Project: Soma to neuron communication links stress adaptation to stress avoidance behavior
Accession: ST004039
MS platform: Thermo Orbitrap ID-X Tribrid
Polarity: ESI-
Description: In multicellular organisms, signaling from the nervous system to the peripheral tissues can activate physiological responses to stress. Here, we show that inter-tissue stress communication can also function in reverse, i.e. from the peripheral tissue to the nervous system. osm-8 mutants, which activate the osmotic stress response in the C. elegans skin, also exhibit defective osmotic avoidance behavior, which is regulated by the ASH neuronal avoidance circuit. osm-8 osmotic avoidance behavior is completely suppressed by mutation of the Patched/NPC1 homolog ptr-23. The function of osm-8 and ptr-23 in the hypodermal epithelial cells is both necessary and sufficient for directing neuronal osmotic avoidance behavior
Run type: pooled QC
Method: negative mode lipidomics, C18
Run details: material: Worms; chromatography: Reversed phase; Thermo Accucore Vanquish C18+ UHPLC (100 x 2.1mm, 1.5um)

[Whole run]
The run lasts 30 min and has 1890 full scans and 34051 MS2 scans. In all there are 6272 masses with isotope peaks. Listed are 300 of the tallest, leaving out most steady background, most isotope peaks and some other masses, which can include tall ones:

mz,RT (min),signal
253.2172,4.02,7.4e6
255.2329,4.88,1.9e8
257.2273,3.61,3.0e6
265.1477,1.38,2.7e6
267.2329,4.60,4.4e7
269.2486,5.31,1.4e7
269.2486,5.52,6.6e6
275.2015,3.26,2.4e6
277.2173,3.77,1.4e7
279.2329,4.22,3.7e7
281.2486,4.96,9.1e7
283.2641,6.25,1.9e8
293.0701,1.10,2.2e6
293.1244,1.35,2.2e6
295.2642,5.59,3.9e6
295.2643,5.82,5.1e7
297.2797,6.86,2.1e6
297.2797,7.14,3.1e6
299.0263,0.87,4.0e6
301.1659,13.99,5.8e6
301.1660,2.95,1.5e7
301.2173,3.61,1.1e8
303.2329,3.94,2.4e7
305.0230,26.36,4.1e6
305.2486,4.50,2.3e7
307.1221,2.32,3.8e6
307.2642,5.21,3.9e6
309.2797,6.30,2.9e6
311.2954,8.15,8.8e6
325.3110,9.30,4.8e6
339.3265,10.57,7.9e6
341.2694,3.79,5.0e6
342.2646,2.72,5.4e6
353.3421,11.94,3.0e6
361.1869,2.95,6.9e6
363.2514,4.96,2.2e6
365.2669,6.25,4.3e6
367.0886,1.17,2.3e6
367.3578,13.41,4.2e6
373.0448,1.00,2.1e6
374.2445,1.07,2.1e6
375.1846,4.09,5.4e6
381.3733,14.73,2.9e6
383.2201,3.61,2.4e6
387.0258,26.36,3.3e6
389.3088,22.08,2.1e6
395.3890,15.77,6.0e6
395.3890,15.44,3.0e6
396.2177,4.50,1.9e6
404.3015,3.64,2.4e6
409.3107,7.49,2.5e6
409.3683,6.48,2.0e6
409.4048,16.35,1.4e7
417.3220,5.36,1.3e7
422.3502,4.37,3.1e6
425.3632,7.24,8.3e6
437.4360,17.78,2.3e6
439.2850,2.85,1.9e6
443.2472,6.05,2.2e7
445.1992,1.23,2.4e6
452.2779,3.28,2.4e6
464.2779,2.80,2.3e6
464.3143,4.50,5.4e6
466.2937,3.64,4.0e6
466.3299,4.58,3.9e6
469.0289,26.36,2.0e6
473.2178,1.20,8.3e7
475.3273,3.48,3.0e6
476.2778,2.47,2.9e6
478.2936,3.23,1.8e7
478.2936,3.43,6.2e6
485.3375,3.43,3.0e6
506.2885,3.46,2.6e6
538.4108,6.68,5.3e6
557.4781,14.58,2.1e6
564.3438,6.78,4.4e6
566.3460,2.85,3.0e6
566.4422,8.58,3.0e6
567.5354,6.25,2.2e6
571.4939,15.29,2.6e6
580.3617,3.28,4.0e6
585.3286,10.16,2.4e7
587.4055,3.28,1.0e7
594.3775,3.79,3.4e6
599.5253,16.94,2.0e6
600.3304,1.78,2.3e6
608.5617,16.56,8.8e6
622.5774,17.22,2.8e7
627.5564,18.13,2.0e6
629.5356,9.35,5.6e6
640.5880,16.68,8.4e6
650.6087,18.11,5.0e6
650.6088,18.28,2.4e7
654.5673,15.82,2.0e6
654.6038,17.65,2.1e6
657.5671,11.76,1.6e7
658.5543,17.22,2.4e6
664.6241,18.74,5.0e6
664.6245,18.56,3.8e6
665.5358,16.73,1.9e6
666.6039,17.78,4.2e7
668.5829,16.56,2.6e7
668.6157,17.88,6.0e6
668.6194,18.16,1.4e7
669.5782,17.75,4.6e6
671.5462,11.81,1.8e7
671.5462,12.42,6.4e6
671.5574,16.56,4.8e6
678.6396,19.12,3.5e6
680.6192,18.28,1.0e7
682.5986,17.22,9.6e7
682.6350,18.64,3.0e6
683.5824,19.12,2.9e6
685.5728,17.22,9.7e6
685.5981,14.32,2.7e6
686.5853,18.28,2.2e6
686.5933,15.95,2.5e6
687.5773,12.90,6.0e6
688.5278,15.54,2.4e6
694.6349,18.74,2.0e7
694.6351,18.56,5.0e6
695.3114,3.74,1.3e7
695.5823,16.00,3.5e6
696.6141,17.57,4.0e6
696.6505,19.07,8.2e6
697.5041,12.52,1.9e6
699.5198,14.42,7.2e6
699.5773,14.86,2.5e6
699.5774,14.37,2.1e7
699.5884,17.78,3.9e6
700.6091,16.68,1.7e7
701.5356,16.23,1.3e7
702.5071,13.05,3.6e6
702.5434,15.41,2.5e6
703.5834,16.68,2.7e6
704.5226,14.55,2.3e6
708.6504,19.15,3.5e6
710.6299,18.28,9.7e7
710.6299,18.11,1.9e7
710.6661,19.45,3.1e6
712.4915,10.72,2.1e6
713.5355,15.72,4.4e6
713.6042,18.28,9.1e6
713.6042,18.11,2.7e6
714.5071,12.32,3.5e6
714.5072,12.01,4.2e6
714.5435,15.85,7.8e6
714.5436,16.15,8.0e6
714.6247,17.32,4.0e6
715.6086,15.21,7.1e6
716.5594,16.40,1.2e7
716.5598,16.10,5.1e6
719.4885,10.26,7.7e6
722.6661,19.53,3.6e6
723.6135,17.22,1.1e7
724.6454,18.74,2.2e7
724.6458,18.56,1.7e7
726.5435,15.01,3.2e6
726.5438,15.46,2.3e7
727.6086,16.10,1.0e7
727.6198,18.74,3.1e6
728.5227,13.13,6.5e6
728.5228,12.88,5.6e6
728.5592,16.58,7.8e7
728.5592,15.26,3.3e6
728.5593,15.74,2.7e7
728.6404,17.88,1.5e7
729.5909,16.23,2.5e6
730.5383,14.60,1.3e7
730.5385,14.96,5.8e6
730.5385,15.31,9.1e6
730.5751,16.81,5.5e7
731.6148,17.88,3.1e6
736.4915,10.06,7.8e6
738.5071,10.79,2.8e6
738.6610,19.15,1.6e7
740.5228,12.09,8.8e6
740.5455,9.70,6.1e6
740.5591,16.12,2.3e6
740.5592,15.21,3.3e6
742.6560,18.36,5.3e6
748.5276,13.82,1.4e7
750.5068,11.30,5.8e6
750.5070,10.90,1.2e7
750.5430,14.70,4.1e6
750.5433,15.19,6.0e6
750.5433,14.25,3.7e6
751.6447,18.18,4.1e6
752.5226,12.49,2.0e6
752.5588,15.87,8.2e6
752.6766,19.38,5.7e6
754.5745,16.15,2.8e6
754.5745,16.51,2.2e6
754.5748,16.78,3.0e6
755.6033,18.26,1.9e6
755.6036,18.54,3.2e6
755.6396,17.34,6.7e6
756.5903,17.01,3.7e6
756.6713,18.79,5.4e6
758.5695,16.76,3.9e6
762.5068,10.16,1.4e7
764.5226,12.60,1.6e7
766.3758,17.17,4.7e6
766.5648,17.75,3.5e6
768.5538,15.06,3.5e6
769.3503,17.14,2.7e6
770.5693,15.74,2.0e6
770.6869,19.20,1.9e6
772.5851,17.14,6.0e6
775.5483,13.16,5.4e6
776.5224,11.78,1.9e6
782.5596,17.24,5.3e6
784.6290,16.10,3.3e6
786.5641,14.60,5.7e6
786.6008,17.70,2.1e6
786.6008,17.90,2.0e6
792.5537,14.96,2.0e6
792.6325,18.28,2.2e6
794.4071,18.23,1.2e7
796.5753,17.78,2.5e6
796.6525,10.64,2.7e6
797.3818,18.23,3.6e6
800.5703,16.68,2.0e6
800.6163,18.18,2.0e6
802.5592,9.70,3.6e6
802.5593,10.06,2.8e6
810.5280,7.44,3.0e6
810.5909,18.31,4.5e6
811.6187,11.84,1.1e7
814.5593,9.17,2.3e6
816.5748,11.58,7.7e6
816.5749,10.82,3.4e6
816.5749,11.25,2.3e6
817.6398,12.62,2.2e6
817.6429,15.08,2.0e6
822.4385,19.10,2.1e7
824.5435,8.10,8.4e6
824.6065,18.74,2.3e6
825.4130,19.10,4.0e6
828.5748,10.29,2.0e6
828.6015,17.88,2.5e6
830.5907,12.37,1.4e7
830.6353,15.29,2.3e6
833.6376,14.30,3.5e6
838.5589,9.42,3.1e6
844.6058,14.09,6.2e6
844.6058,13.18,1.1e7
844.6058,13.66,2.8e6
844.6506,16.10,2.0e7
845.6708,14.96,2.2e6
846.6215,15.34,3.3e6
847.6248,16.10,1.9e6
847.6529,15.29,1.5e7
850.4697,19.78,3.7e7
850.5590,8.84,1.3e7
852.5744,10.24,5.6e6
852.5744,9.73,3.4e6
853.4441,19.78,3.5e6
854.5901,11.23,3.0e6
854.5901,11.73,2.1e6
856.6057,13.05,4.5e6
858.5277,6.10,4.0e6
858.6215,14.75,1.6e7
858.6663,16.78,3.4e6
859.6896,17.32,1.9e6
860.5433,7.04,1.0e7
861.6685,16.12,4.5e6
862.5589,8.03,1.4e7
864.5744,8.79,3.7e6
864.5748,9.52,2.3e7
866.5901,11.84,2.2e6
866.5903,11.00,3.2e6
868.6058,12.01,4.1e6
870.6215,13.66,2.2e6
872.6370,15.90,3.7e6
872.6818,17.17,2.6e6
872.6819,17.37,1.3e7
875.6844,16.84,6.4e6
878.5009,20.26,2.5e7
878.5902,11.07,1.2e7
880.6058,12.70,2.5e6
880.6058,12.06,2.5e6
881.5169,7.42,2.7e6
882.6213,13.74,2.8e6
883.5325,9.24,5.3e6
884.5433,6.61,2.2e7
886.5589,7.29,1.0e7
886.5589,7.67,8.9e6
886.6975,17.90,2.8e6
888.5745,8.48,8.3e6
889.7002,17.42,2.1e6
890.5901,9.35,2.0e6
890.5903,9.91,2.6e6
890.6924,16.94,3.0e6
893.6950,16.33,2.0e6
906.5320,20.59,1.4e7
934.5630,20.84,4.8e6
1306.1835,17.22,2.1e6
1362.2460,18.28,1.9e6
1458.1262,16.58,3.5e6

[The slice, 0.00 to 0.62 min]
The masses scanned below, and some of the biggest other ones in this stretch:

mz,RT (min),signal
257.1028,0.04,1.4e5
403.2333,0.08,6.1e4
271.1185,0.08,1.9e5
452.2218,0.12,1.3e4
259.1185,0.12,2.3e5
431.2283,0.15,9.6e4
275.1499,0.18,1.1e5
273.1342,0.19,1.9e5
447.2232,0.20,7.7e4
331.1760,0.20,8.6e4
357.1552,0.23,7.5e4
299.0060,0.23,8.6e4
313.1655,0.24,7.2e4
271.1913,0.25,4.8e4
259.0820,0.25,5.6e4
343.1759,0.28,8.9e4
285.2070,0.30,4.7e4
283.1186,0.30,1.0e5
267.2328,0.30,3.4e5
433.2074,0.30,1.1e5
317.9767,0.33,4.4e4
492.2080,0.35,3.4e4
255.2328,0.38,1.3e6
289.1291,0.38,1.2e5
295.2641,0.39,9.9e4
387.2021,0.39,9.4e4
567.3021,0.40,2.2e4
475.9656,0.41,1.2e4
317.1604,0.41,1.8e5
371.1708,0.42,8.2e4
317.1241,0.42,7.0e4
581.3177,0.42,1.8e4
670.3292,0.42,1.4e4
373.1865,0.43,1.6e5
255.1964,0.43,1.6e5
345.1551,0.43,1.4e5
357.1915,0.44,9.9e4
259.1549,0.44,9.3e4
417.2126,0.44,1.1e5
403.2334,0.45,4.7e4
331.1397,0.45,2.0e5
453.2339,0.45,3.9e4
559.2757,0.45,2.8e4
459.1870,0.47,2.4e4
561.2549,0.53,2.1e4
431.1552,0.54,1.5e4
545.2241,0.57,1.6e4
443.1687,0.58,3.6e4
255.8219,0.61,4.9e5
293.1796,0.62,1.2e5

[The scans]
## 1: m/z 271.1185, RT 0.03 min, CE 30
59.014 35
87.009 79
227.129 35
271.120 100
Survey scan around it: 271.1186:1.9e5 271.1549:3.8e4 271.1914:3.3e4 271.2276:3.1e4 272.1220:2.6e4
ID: Ion formula C13H19O6-; adduct and structure open.
Peaks:
59.014: C2H3O2-
87.009: C3H3O3-
227.129: C12H19O4- loss of CO2
271.120: C13H19O6- precursor

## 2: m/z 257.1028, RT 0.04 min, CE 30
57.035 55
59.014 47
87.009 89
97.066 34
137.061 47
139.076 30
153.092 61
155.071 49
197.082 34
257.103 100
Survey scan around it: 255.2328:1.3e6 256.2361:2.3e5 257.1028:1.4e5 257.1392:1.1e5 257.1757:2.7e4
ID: Ion formula C12H17O6-; adduct and structure open.
Peaks:
57.035: C3H5O-
59.014: C2H3O2-
87.009: C3H3O3-
97.066: C6H9O-
137.061: C8H9O2-
139.076: C8H11O2-
153.092: C9H13O2-
155.071: C8H11O3-
197.082: C10H13O4- loss of C2H4O2
257.103: C12H17O6- precursor

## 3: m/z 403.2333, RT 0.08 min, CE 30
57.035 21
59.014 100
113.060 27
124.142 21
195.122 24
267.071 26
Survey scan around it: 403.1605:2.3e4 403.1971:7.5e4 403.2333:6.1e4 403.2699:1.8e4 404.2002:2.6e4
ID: Ion formula C20H35O8-; adduct and structure open.
Peaks:
57.035: C3H5O-
59.014: C2H3O2-
113.060: C6H9O2-

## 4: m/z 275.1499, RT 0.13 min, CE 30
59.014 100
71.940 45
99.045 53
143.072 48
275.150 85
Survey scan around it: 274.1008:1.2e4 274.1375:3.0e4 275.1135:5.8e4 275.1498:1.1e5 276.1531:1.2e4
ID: Ion formula C13H23O6-; adduct and structure open.
Peaks:
59.014: C2H3O2-
99.045: C5H7O2-
143.072: C7H11O3-
275.150: C13H23O6- precursor

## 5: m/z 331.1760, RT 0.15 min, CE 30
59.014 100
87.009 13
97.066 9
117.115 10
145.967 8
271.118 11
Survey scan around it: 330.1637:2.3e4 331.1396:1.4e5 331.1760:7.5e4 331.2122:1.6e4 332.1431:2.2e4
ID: Ion formula C16H27O7-; adduct and structure open.
Peaks:
59.014: C2H3O2-
87.009: C3H3O3-
97.066: C6H9O-
271.118: C13H19O6- loss of C3H8O

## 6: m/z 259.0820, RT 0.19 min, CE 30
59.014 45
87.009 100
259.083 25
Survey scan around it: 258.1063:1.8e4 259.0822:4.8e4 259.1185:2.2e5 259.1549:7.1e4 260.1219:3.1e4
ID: Ion formula C11H15O7-; adduct and structure open.
Peaks:
59.014: C2H3O2-
87.009: C3H3O3-
259.083: C11H15O7- precursor

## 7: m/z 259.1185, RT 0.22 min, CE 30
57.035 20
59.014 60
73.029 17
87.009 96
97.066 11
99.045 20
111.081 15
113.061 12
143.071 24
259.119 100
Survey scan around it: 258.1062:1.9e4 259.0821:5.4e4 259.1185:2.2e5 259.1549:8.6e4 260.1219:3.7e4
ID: Ion formula C12H19O6-; adduct and structure open.
Peaks:
57.035: C3H5O-
59.014: C2H3O2-
73.029: C3H5O2-
87.009: C3H3O3-
97.066: C6H9O-
99.045: C5H7O2-
111.081: C7H11O-
113.061: C6H9O2-
143.071: C7H11O3-
259.119: C12H19O6- precursor

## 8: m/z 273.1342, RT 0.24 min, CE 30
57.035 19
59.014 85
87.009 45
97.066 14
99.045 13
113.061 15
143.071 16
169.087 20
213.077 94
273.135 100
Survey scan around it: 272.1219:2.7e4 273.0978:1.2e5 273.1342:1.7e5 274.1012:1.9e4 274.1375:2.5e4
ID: Ion formula C13H21O6-; adduct and structure open.
Peaks:
57.035: C3H5O-
59.014: C2H3O2-
87.009: C3H3O3-
97.066: C6H9O-
99.045: C5H7O2-
113.061: C6H9O2-
143.071: C7H11O3-
169.087: C9H13O3-
213.077: C10H13O5- loss of C3H8O
273.135: C13H21O6- precursor

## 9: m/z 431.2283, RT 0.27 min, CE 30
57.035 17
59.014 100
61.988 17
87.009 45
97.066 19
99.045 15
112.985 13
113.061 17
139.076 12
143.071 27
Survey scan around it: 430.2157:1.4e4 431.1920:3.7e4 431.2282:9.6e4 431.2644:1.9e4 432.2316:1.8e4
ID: Ion formula probably C21H35O9-.
Peaks:
57.035: C3H5O-
59.014: C2H3O2-
87.009: C3H3O3-
97.066: C6H9O-
99.045: C5H7O2-
113.061: C6H9O2-
139.076: C8H11O2-
143.071: C7H11O3-

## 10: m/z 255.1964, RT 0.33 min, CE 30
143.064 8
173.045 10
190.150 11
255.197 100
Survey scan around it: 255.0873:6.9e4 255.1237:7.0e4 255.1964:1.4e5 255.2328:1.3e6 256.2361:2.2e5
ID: Ion formula C15H27O3-; adduct and structure open. This scan alone may not settle the call. The spectrum may be mixed.

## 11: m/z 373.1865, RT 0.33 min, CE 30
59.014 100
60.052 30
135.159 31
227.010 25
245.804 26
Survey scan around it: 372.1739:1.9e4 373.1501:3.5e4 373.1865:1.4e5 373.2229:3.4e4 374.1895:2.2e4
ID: Ion formula probably C18H29O8-. Much of the strong signal is not assigned to this ion.

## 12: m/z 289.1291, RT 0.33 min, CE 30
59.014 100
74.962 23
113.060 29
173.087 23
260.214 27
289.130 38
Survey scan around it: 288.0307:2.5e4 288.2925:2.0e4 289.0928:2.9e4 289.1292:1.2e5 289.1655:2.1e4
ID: Ion formula probably C13H21O7-.
Peaks:
59.014: C2H3O2-
113.060: C6H9O2-
289.130: C13H21O7- precursor

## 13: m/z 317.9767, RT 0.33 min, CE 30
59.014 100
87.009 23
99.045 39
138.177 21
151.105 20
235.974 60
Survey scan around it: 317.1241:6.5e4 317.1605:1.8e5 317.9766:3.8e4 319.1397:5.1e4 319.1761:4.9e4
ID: Probably not a sample metabolite as such: salt cluster ion, C6H11NO8PNaK-. This scan alone may not settle the call. The spectrum may be mixed.

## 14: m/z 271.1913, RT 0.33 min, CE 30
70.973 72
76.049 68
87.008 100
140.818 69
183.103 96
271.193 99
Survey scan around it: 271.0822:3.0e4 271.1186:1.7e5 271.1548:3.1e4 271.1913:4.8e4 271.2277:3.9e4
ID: Ion formula probably C15H27O4-. The spectrum may be mixed.

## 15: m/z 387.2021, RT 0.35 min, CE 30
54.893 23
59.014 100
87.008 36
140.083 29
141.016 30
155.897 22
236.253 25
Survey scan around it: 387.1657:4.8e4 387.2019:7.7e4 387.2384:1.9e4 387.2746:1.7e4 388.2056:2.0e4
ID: Ion formula C19H31O8-; adduct and structure open. This scan alone may not settle the call. The spectrum may be mixed.
Peaks:
59.014: C2H3O2-
87.008: C3H3O3-

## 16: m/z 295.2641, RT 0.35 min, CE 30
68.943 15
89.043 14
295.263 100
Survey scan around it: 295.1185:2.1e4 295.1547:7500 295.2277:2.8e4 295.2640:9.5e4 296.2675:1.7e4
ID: Ion formula probably C19H35O2-. This scan alone may not settle the call.

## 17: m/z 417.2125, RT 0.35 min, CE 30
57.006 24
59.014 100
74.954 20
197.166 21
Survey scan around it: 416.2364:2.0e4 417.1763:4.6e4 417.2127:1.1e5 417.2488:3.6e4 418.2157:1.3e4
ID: Ion formula C20H33O9-; adduct and structure open. This scan alone may not settle the call.
Peaks:
59.014: C2H3O2-

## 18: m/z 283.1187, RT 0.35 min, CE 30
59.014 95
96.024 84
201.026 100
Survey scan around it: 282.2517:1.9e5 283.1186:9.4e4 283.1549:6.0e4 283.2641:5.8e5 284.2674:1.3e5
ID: Ion formula C14H19O6-; adduct and structure open. This scan alone may not settle the call. The spectrum may be mixed.

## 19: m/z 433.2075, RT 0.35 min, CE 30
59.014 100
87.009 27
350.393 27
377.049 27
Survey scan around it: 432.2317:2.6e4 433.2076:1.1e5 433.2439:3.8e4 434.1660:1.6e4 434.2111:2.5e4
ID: Ion formula probably C20H33O10-.
Peaks:
59.014: C2H3O2-
87.009: C3H3O3-

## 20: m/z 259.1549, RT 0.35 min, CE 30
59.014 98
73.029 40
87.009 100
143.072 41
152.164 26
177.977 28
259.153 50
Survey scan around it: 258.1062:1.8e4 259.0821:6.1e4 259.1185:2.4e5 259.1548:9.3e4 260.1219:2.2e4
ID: Ion formula C13H23O5-; adduct and structure open.
Peaks:
59.014: C2H3O2-
73.029: C3H5O2-
87.009: C3H3O3-
143.072: C7H11O3-
259.153: C13H23O5- precursor

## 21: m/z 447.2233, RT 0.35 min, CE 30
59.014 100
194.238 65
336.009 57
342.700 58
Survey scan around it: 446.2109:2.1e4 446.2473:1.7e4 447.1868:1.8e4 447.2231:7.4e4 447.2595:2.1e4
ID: Ion formula C21H35O10-; adduct and structure open. This scan alone may not settle the call. Much of the strong signal is not assigned to this ion.

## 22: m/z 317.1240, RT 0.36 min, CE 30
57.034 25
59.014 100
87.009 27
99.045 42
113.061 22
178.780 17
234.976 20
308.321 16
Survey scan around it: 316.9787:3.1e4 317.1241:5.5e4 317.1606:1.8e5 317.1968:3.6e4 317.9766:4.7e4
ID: Ion formula probably C14H21O8-. This scan alone may not settle the call. The spectrum may be mixed.
Peaks:
57.034: C3H5O-
59.014: C2H3O2-
87.009: C3H3O3-
99.045: C5H7O2-
113.061: C6H9O2-

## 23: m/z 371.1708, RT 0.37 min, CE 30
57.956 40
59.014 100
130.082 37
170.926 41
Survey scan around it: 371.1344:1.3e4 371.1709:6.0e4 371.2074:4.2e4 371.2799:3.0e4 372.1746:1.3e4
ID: Ion formula C18H27O8-; adduct and structure open. This scan alone may not settle the call. Much of the strong signal is not assigned to this ion. The spectrum may be mixed.

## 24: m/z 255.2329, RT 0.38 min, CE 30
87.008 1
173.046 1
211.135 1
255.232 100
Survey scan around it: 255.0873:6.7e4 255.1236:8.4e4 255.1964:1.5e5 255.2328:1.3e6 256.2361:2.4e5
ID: Ion formula probably C16H31O2-. This scan alone may not settle the call.

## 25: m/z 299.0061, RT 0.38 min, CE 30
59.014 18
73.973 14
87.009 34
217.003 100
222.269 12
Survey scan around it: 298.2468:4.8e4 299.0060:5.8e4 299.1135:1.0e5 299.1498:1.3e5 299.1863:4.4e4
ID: Unassigned. The spectrum may be mixed.

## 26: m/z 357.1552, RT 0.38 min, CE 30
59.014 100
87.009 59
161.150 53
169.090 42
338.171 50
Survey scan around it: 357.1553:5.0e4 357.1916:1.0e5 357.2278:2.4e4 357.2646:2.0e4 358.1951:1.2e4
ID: Ion formula probably C17H25O8-. The spectrum may be mixed.
Peaks:
59.014: C2H3O2-
87.009: C3H3O3-

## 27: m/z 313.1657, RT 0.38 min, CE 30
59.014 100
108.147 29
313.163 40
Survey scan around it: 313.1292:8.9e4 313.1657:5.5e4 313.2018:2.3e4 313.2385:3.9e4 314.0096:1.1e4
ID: Ion formula probably C16H25O6-. This scan alone may not settle the call. The spectrum may be mixed.
Peaks:
59.014: C2H3O2-
313.163: C16H25O6- precursor

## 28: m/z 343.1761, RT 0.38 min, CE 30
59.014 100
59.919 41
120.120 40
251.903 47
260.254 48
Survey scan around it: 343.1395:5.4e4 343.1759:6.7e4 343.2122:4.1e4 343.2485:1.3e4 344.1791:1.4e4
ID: Ion formula C17H27O7-; adduct and structure open. This scan alone may not settle the call. Much of the strong signal is not assigned to this ion. The spectrum may be mixed.

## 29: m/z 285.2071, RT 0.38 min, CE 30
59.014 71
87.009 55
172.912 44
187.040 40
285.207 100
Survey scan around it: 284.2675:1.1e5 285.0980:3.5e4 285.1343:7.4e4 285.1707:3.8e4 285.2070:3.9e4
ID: Ion formula probably C16H29O4-. The spectrum may be mixed.
Peaks:
59.014: C2H3O2-
87.009: C3H3O3-
285.207: C16H29O4- precursor

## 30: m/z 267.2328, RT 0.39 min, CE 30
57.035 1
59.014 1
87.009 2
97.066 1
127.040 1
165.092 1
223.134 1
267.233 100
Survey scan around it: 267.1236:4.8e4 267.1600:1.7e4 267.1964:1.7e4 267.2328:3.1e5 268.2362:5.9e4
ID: C17H31O2-; most likely C17H32O2 as [M-H]-. No structure assigned.

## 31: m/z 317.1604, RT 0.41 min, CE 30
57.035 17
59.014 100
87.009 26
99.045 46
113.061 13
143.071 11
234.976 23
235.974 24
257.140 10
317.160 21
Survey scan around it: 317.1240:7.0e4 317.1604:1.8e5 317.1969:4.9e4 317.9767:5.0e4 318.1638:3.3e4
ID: Ion formula probably C15H25O7-.
Peaks:
57.035: C3H5O-
59.014: C2H3O2-
87.009: C3H3O3-
99.045: C5H7O2-
113.061: C6H9O2-
143.071: C7H11O3-
257.140: C13H21O5- loss of C2H4O2
317.160: C15H25O7- precursor

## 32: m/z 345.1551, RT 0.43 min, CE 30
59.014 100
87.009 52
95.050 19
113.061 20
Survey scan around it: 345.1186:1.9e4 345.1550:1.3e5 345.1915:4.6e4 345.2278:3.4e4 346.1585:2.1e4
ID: Ion formula C16H25O8-; adduct and structure open.
Peaks:
59.014: C2H3O2-
87.009: C3H3O3-
95.050: C6H7O-
113.061: C6H9O2-

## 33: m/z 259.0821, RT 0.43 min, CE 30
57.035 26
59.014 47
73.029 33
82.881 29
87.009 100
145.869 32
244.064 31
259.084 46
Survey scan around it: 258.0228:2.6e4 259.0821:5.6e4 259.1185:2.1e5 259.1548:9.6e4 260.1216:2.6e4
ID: Ion formula C11H15O7-; adduct and structure open.
Peaks:
57.035: C3H5O-
59.014: C2H3O2-
73.029: C3H5O2-
87.009: C3H3O3-
259.084: C11H15O7- precursor

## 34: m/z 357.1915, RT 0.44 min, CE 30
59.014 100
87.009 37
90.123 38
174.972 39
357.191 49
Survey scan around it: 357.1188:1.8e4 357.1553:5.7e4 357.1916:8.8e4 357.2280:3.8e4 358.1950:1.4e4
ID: Ion formula C18H29O7-; adduct and structure open.
Peaks:
59.014: C2H3O2-
87.009: C3H3O3-
357.191: C18H29O7- precursor

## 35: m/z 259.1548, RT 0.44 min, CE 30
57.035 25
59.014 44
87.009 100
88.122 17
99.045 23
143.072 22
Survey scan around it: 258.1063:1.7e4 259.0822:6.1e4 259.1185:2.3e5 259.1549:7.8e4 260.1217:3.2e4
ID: Ion formula C13H23O5-; adduct and structure open.
Peaks:
57.035: C3H5O-
59.014: C2H3O2-
87.009: C3H3O3-
99.045: C5H7O2-
143.072: C7H11O3-

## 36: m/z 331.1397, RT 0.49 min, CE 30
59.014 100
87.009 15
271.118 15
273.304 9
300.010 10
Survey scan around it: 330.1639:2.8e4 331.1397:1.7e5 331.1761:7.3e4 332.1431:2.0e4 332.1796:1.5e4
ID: Ion formula C15H23O8-; adduct and structure open.
Peaks:
59.014: C2H3O2-
87.009: C3H3O3-
271.118: C13H19O6- loss of C2H4O2

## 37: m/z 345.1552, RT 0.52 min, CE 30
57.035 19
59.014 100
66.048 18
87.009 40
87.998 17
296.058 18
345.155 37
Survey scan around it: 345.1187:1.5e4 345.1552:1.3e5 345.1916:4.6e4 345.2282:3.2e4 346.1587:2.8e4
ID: Ion formula C16H25O8-; adduct and structure open.
Peaks:
57.035: C3H5O-
59.014: C2H3O2-
87.009: C3H3O3-
345.155: C16H25O8- precursor

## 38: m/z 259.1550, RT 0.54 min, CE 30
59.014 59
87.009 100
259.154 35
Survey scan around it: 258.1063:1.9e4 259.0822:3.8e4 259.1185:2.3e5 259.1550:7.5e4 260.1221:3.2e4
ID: Ion formula C13H23O5-; adduct and structure open.
Peaks:
59.014: C2H3O2-
87.009: C3H3O3-
259.154: C13H23O5- precursor

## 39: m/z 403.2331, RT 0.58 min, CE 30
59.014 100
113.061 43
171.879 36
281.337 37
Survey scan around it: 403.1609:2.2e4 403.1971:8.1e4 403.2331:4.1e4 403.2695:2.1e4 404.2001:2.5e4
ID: Ion formula C20H35O8-; adduct and structure open.
Peaks:
59.014: C2H3O2-
113.061: C6H9O2-

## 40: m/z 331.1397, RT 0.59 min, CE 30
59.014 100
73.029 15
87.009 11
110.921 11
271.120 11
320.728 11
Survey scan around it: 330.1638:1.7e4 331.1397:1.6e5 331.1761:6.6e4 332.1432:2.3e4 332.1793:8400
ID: Ion formula C15H23O8-; adduct and structure open.
Peaks:
59.014: C2H3O2-
73.029: C3H5O2-
87.009: C3H3O3-
271.120: C13H19O6- loss of C2H4O2

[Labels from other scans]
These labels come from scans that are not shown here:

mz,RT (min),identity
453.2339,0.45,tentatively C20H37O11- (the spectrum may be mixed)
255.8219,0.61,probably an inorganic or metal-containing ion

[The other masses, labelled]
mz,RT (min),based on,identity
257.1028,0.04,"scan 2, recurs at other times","C12H17O6- (perhaps background, or a peak's tail)"
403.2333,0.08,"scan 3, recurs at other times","C20H35O8- (perhaps background, or a peak's tail)"
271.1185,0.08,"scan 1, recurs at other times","C13H19O6- (perhaps background, or a peak's tail)"
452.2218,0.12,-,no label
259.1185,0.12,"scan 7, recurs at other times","C12H19O6- (perhaps background, or a peak's tail)"
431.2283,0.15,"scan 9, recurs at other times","tentatively C21H35O9- (perhaps background, or a peak's tail)"
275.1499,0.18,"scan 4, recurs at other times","C13H23O6- (perhaps background, or a peak's tail)"
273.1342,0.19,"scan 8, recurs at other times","C13H21O6- (perhaps background, or a peak's tail)"
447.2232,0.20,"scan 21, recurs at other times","probably C21H35O10- (the spectrum may be mixed) (perhaps background, or a peak's tail)"
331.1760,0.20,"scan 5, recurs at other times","C16H27O7- (perhaps background, or a peak's tail)"
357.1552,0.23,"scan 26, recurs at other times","tentatively C17H25O8- (the spectrum may be mixed) (perhaps background, or a peak's tail)"
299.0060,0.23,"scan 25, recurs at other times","no label (perhaps background, or a peak's tail)"
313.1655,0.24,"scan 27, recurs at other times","tentatively C16H25O6- (the spectrum may be mixed) (perhaps background, or a peak's tail)"
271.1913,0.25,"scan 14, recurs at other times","tentatively C15H27O4- (the spectrum may be mixed) (perhaps background, or a peak's tail)"
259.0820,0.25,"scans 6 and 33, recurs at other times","C11H15O7- (perhaps background, or a peak's tail)"
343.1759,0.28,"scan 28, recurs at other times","probably C17H27O7- (the spectrum may be mixed) (perhaps background, or a peak's tail)"
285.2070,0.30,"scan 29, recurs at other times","tentatively C16H29O4- (the spectrum may be mixed) (perhaps background, or a peak's tail)"
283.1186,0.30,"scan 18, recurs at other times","probably C14H19O6- (the spectrum may be mixed) (perhaps background, or a peak's tail)"
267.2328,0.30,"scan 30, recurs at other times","probably C17H32O2 [M-H]- (perhaps background, or a peak's tail)"
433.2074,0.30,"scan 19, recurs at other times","tentatively C20H33O10- (perhaps background, or a peak's tail)"
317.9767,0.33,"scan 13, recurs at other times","probably a salt cluster ion (perhaps background, or a peak's tail)"
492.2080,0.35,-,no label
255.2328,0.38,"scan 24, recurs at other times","tentatively C16H31O2- (perhaps background, or a peak's tail)"
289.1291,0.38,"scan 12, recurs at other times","tentatively C13H21O7- (perhaps background, or a peak's tail)"
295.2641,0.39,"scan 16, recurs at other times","tentatively C19H35O2- (perhaps background, or a peak's tail)"
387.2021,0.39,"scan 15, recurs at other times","probably C19H31O8- (the spectrum may be mixed) (perhaps background, or a peak's tail)"
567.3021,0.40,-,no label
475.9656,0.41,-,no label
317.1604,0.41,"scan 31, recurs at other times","tentatively C15H25O7- (perhaps background, or a peak's tail)"
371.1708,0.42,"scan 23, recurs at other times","probably C18H27O8- (the spectrum may be mixed) (perhaps background, or a peak's tail)"
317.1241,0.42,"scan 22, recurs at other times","tentatively C14H21O8- (the spectrum may be mixed) (perhaps background, or a peak's tail)"
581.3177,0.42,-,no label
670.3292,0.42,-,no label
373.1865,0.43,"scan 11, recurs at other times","tentatively C18H29O8- (the spectrum may be mixed) (perhaps background, or a peak's tail)"
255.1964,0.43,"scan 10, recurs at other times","probably C15H27O3- (the spectrum may be mixed) (perhaps background, or a peak's tail)"
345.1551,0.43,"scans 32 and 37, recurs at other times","C16H25O8- (perhaps background, or a peak's tail)"
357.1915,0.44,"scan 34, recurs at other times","C18H29O7- (perhaps background, or a peak's tail)"
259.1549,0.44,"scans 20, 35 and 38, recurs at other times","C13H23O5- (perhaps background, or a peak's tail)"
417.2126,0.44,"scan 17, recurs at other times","probably C20H33O9- (perhaps background, or a peak's tail)"
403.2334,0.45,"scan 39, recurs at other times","C20H35O8- (perhaps background, or a peak's tail)"
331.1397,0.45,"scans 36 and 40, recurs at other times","C15H23O8- (perhaps background, or a peak's tail)"
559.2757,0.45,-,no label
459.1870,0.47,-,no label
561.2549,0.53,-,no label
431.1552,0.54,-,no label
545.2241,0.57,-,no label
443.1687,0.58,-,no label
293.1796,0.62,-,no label